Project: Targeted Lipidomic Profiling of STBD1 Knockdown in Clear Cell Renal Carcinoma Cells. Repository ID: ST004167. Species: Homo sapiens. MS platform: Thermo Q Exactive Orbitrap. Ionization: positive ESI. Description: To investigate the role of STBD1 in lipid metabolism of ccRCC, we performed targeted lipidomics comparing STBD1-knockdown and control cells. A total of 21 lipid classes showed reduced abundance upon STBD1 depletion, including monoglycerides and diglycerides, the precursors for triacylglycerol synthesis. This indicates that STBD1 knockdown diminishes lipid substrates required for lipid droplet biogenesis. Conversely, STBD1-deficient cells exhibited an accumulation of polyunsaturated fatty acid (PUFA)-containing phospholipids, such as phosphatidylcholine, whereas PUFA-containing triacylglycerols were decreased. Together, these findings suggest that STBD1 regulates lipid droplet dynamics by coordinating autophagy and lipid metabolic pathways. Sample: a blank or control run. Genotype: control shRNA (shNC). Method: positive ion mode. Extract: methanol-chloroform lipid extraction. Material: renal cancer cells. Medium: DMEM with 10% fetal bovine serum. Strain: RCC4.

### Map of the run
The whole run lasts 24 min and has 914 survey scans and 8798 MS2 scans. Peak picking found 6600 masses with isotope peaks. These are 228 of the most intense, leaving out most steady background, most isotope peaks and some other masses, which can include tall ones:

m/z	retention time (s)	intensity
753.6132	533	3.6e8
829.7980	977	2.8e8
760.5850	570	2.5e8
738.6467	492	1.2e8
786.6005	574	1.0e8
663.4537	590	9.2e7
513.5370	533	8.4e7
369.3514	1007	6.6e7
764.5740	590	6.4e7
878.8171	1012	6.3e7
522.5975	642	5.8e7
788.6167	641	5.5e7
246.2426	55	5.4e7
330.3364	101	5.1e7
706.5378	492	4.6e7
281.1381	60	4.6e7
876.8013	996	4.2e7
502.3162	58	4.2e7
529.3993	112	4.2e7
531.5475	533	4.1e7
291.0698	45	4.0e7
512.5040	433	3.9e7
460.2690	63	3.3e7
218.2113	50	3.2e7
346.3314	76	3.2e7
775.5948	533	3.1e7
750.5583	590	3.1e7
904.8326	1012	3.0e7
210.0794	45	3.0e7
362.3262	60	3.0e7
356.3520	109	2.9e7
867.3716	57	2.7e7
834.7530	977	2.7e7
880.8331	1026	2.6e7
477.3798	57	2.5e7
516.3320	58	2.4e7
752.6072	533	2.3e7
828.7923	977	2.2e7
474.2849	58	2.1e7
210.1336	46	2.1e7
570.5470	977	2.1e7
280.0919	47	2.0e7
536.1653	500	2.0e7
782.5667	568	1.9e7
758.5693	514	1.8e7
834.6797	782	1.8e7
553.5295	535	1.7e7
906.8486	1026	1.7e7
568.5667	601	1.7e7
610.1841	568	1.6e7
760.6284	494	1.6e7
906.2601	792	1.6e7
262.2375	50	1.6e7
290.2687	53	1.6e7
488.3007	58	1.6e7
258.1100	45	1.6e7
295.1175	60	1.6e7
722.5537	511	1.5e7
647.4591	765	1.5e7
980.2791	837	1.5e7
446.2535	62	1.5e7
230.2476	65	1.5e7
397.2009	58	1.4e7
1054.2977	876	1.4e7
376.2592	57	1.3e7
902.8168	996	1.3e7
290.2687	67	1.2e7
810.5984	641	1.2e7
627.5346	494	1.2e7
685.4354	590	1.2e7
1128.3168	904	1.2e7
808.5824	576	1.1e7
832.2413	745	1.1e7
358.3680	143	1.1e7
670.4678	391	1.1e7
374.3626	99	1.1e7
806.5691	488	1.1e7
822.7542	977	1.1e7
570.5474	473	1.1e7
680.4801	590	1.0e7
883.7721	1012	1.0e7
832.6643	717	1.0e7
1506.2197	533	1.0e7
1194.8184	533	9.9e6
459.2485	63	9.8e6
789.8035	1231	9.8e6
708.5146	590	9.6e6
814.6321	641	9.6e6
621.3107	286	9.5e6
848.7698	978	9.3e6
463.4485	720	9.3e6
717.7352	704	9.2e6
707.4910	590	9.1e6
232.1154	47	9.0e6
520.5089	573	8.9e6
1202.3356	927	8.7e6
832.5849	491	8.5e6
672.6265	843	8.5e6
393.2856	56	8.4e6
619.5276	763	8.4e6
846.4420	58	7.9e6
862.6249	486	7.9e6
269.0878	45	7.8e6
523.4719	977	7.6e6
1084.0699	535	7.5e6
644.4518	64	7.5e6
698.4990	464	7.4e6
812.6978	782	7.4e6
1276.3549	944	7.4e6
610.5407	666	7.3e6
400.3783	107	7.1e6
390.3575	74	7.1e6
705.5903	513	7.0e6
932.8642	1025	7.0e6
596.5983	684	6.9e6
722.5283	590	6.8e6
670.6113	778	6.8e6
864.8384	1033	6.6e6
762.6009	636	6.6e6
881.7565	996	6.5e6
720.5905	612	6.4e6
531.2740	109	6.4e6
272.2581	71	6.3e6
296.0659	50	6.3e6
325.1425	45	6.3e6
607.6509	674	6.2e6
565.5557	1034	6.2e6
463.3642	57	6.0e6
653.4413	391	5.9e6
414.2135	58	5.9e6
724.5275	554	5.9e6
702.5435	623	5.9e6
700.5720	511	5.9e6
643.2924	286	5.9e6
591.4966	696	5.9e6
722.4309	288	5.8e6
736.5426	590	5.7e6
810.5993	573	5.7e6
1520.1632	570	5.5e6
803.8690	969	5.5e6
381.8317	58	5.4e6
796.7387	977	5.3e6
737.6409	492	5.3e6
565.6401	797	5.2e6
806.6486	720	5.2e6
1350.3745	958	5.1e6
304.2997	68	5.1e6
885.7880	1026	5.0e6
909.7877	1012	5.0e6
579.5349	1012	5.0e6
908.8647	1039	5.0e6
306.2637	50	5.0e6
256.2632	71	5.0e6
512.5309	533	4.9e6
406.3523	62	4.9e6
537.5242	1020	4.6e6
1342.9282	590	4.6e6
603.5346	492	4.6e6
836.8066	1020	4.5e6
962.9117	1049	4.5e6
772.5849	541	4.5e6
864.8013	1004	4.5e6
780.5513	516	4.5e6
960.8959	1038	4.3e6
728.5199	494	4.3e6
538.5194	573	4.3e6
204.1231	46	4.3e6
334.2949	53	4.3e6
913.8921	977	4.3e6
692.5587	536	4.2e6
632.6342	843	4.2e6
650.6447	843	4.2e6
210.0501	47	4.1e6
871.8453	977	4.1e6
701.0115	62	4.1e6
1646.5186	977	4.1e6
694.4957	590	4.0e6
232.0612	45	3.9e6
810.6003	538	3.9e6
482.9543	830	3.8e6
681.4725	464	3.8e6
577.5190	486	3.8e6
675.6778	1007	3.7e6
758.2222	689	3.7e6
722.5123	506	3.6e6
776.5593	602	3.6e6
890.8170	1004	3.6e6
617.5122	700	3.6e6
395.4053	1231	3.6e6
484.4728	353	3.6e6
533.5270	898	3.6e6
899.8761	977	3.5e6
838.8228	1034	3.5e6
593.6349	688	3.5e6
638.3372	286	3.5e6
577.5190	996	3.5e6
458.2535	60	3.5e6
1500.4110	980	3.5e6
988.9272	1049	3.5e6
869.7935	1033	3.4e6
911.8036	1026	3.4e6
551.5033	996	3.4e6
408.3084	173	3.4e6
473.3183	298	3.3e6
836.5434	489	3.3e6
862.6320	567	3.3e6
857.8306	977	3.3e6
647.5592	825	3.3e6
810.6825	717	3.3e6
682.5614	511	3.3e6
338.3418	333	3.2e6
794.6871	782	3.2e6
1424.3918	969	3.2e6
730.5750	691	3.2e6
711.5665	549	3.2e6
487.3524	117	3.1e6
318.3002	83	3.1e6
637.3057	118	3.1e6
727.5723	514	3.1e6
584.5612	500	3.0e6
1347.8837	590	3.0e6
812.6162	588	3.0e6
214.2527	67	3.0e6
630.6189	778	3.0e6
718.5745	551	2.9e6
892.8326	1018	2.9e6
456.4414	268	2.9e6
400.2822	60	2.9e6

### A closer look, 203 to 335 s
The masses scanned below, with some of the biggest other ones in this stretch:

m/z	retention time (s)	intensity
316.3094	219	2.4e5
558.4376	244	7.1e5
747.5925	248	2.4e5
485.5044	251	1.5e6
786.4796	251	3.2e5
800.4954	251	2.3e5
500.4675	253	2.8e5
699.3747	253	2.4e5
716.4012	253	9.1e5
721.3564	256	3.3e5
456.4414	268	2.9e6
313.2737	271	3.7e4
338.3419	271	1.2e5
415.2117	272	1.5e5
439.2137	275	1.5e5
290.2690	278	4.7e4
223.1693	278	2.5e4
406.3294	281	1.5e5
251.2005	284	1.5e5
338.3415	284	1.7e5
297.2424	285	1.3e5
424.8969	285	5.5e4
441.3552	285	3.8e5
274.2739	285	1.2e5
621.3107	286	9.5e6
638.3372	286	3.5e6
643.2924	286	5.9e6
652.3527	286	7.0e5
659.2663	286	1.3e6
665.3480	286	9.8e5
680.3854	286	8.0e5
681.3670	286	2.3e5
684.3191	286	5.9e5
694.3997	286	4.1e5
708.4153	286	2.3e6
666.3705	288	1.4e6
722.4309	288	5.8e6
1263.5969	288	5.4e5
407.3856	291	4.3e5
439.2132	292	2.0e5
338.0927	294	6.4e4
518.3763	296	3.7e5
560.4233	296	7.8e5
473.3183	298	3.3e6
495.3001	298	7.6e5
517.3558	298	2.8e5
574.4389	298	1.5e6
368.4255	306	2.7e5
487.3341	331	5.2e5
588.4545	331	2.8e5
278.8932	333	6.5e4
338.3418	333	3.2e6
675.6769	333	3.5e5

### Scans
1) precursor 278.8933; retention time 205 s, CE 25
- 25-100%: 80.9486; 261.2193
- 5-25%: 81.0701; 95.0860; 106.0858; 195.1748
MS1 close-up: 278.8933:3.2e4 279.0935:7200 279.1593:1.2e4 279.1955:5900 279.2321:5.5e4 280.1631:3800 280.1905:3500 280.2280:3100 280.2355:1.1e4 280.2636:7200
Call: No confident match or formula. The spectrum may be mixed.

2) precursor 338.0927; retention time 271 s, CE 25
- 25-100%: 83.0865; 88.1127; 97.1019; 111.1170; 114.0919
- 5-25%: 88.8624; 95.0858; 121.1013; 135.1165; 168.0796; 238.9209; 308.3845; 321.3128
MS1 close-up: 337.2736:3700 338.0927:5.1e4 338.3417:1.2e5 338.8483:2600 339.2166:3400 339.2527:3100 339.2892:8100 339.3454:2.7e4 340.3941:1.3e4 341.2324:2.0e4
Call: Low-mass fragments fit 121.1013 C9H13+, 114.0919 C6H12NO+, 111.1170 C8H15+, 97.1019 C7H13+, 95.0858 C7H11+, 88.1127 C5H14N+. The spectrum may be mixed.

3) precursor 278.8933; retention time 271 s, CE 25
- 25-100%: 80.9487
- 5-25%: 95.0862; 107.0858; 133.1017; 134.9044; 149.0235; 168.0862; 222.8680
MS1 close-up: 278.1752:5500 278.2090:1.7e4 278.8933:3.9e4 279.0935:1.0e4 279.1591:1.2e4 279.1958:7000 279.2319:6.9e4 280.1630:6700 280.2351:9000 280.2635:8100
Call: Reads as inorganic or metal-containing ion. A better scan would help confirm this. The spectrum may be mixed.

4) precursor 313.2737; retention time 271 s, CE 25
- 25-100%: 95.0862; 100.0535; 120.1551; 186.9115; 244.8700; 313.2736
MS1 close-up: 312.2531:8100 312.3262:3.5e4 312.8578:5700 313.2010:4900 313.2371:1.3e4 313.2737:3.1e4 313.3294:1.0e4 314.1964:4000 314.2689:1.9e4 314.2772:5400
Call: Tentative composition C19H37O3+. The spectrum may be mixed.

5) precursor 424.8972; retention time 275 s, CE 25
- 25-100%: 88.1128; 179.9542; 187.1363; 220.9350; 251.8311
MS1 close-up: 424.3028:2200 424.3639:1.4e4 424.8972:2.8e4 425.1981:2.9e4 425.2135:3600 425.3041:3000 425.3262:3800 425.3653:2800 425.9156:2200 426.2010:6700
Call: Reads as inorganic or metal-containing ion. A better scan would help confirm this. The spectrum may be mixed.

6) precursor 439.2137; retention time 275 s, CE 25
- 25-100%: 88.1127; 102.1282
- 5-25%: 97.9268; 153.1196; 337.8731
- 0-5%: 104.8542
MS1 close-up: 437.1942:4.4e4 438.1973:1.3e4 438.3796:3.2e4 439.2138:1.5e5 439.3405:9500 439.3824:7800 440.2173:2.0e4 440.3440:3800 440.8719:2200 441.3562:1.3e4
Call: Low-mass fragments fit 102.1282 C6H16N+, 88.1127 C5H14N+.

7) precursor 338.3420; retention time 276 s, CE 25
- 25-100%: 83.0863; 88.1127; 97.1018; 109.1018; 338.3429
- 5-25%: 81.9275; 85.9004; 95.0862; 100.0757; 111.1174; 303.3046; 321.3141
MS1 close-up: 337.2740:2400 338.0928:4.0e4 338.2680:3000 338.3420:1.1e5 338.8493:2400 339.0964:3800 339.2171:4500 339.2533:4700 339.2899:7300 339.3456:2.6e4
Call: Likely the lipid FA 22:1 amide (C22H43NO, [M+H]+).
Annotated peaks:
83.0863: C6H11+
88.1127: C5H14N+
95.0862: C7H11+
97.1018: C7H13+
100.0757: C5H10NO+
109.1018: C8H13+
111.1174: C8H15+
338.3429: C22H44NO+ precursor

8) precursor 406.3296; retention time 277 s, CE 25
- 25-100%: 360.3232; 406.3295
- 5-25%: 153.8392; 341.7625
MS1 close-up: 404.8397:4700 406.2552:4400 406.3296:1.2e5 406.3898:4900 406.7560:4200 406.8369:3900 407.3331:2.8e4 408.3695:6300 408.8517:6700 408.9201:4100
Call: Tentative composition C23H45NNaO3+. A better scan would help confirm this.

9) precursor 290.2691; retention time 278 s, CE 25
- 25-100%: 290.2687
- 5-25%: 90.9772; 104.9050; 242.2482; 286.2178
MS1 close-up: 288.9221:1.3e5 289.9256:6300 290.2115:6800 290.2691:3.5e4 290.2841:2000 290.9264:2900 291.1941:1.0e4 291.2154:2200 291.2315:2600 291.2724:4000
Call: Tentative composition C16H36NO3+.

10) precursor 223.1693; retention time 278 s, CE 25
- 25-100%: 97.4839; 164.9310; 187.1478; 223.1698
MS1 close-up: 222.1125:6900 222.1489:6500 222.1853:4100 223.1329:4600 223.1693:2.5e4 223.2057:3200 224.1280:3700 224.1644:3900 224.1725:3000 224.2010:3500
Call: Tentative composition C14H23O2+. A better scan would help confirm this.

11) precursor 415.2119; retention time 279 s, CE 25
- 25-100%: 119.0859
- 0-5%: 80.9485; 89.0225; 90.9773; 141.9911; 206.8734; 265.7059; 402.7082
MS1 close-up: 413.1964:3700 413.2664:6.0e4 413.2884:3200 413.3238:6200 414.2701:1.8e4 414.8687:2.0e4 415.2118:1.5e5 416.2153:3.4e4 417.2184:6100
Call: Tentative composition C24H31O6+.
Annotated peaks:
119.0859: C9H11+
Ranked candidates:
47% Schizandrin, COc1cc2c(c(OC)c1OC)-c1c(cc(OC)c(OC)c1OC)CC(C)(O)C(C)C2 as [M+H-H2O]+
4% Dimethyldibenzylidene sorbitol, Cc1ccc(C2OC3COC(c4ccc(C)c(C)c4)OC3C(C(O)CO)O2)cc1C as [M+H]+
49% something else

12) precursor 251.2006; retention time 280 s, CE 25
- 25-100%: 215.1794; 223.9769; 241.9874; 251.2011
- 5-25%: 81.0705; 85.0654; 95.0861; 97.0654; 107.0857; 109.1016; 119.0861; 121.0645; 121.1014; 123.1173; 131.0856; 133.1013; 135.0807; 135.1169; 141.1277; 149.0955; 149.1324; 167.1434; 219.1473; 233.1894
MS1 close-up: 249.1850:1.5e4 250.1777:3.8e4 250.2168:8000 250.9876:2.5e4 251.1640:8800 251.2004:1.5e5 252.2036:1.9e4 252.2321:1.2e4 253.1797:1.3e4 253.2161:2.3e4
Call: Ion formula C16H27O2+; adduct and structure open.
Annotated peaks:
81.0705: C6H9+
85.0654: C5H9O+
95.0861: C7H11+
97.0654: C6H9O+
107.0857: C8H11+
109.1016: C8H13+
119.0861: C9H11+
121.0645: C8H9O+
121.1014: C9H13+
123.1173: C9H15+
131.0856: C10H11+
133.1013: C10H13+
135.0807: C9H11O+
135.1169: C10H15+
141.1277: C9H17O+
149.1324: C11H17+
167.1434: C11H19O+
215.1794: C16H23+
251.2011: C16H27O2+ precursor

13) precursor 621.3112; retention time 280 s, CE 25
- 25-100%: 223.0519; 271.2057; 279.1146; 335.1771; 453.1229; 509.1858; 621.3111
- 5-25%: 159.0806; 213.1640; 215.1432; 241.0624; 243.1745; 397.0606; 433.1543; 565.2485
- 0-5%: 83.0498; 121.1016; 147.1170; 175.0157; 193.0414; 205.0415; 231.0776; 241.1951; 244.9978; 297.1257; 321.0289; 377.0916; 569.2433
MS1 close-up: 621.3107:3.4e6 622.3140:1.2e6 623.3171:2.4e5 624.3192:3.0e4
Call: Likely formula C33H50O7P2 ([M+H]+, ion C33H51O7P2+).

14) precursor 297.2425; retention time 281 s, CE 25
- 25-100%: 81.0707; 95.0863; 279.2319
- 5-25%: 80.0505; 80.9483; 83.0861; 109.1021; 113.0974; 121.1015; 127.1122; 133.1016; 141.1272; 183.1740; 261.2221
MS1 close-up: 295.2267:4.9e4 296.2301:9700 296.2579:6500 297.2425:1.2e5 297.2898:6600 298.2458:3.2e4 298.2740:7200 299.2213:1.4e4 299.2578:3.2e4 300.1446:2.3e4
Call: Ion formula C18H33O3+; adduct and structure open.
Annotated peaks:
81.0707: C6H9+
83.0861: C6H11+
95.0863: C7H11+
109.1021: C8H13+
113.0974: C7H13O+
121.1015: C9H13+
127.1122: C8H15O+
133.1016: C10H13+
141.1272: C9H17O+
261.2221: C18H29O+

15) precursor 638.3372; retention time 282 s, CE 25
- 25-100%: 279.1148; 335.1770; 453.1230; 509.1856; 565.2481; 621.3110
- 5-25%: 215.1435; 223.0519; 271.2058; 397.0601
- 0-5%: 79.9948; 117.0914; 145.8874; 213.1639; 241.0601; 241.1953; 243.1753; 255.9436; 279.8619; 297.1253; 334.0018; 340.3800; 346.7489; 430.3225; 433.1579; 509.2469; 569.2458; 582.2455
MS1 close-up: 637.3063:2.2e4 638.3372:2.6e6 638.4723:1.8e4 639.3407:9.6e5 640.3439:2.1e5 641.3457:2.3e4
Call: Appears at about the same time as scan 13, and the two masses fit one molecule, C33H50O7P2, as [M+H]+ there and [M+NH4]+ here. That would make the ion C33H54NO7P2+.

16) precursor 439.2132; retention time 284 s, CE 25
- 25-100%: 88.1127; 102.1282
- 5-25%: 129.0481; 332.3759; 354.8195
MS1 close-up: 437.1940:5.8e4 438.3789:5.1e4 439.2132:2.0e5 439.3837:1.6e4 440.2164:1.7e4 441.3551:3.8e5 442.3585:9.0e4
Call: Low-mass fragments fit 102.1282 C6H16N+, 88.1127 C5H14N+.

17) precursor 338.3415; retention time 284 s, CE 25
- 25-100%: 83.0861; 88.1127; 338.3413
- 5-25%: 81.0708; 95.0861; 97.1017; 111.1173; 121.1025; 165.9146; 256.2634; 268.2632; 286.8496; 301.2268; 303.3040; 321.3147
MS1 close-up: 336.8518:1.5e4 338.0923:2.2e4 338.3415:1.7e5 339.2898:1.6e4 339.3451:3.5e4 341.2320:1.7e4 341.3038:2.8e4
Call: Likely the lipid FA 22:1 amide (C22H43NO, [M+H]+).
Annotated peaks:
81.0708: C6H9+
83.0861: C6H11+
88.1127: C5H14N+
95.0861: C7H11+
97.1017: C7H13+
111.1173: C8H15+
121.1025: C9H13+
338.3413: C22H44NO+ precursor

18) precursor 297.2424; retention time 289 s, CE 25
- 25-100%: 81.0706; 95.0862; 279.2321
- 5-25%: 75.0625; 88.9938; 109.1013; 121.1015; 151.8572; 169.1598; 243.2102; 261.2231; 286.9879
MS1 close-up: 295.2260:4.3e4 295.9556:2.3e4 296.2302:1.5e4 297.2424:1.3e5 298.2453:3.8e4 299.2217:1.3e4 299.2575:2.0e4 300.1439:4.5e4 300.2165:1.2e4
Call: Ion formula C18H33O3+; adduct and structure open.

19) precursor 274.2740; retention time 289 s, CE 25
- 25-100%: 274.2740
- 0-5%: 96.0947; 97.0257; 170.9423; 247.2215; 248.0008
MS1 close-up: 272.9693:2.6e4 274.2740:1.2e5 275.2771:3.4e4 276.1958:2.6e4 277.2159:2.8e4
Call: Tentative composition C16H36NO2+.

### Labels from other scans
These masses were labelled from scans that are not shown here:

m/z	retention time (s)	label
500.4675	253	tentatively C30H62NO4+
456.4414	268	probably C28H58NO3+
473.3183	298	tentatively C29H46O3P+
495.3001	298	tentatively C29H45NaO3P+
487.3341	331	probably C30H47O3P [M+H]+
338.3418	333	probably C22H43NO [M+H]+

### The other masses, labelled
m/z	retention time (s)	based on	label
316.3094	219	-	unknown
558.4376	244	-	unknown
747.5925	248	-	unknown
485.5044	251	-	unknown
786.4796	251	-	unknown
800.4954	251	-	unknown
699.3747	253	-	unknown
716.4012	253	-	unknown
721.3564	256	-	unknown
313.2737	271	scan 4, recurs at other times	tentatively C19H37O3+ (the spectrum may be mixed) (perhaps background, or a peak's tail)
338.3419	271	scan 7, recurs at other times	likely FA 22:1 amide, C22H43NO [M+H]+, usually a lab contaminant (perhaps background, or a peak's tail)
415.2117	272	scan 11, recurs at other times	tentatively C24H31O6+ (perhaps background, or a peak's tail)
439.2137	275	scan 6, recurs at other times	unknown (perhaps background, or a peak's tail)
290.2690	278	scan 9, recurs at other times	tentatively C16H36NO3+ (perhaps background, or a peak's tail)
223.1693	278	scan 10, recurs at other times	tentatively C14H23O2+ (perhaps background, or a peak's tail)
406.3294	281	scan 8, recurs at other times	tentatively C23H45NNaO3+ (perhaps background, or a peak's tail)
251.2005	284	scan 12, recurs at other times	C16H27O2+ (perhaps background, or a peak's tail)
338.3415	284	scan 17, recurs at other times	likely FA 22:1 amide, C22H43NO [M+H]+, usually a lab contaminant (perhaps background, or a peak's tail)
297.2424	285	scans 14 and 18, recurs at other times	C18H33O3+ (perhaps background, or a peak's tail)
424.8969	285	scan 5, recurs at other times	probably an inorganic or metal-containing ion (perhaps background, or a peak's tail)
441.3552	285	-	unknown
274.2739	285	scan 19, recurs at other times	tentatively C16H36NO2+ (perhaps background, or a peak's tail)
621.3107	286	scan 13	probably C33H50O7P2 [M+H]+
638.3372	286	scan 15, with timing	probably [M+NH4]+ of the molecule that gives 621.3107 (C33H50O7P2)
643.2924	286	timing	probably [M+Na]+ of the molecule that gives 621.3107 (C33H50O7P2)
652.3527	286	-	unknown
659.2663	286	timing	probably [M+K]+ of the molecule that gives 621.3107 (C33H50O7P2)
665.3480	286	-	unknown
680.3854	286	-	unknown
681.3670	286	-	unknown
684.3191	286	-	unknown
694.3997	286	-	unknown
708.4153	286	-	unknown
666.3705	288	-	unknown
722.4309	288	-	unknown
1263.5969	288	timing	probably [2M+Na]+ of the molecule that gives 621.3107 (C33H50O7P2)
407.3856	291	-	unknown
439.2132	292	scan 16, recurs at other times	unknown (perhaps background, or a peak's tail)
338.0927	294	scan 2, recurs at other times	unknown (perhaps background, or a peak's tail)
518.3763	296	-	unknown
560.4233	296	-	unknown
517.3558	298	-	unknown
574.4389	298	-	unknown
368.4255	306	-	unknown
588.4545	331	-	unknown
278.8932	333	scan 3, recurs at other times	probably an inorganic or metal-containing ion (perhaps background, or a peak's tail)
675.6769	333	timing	probably [2M+H]+ of the molecule that gives 338.3418 (C22H43NO)

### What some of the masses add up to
- At 286 s, 5 masses probably come from one molecule, C33H50O7P2: 621.3107 [M+H]+, 643.2924 [M+Na]+, 638.3372 [M+NH4]+, 659.2663 [M+K]+ and 1263.5969 [2M+Na]+.
- At 333 s, 2 masses probably come from one molecule, C22H43NO: 338.3418 [M+H]+ and 675.6769 [2M+H]+.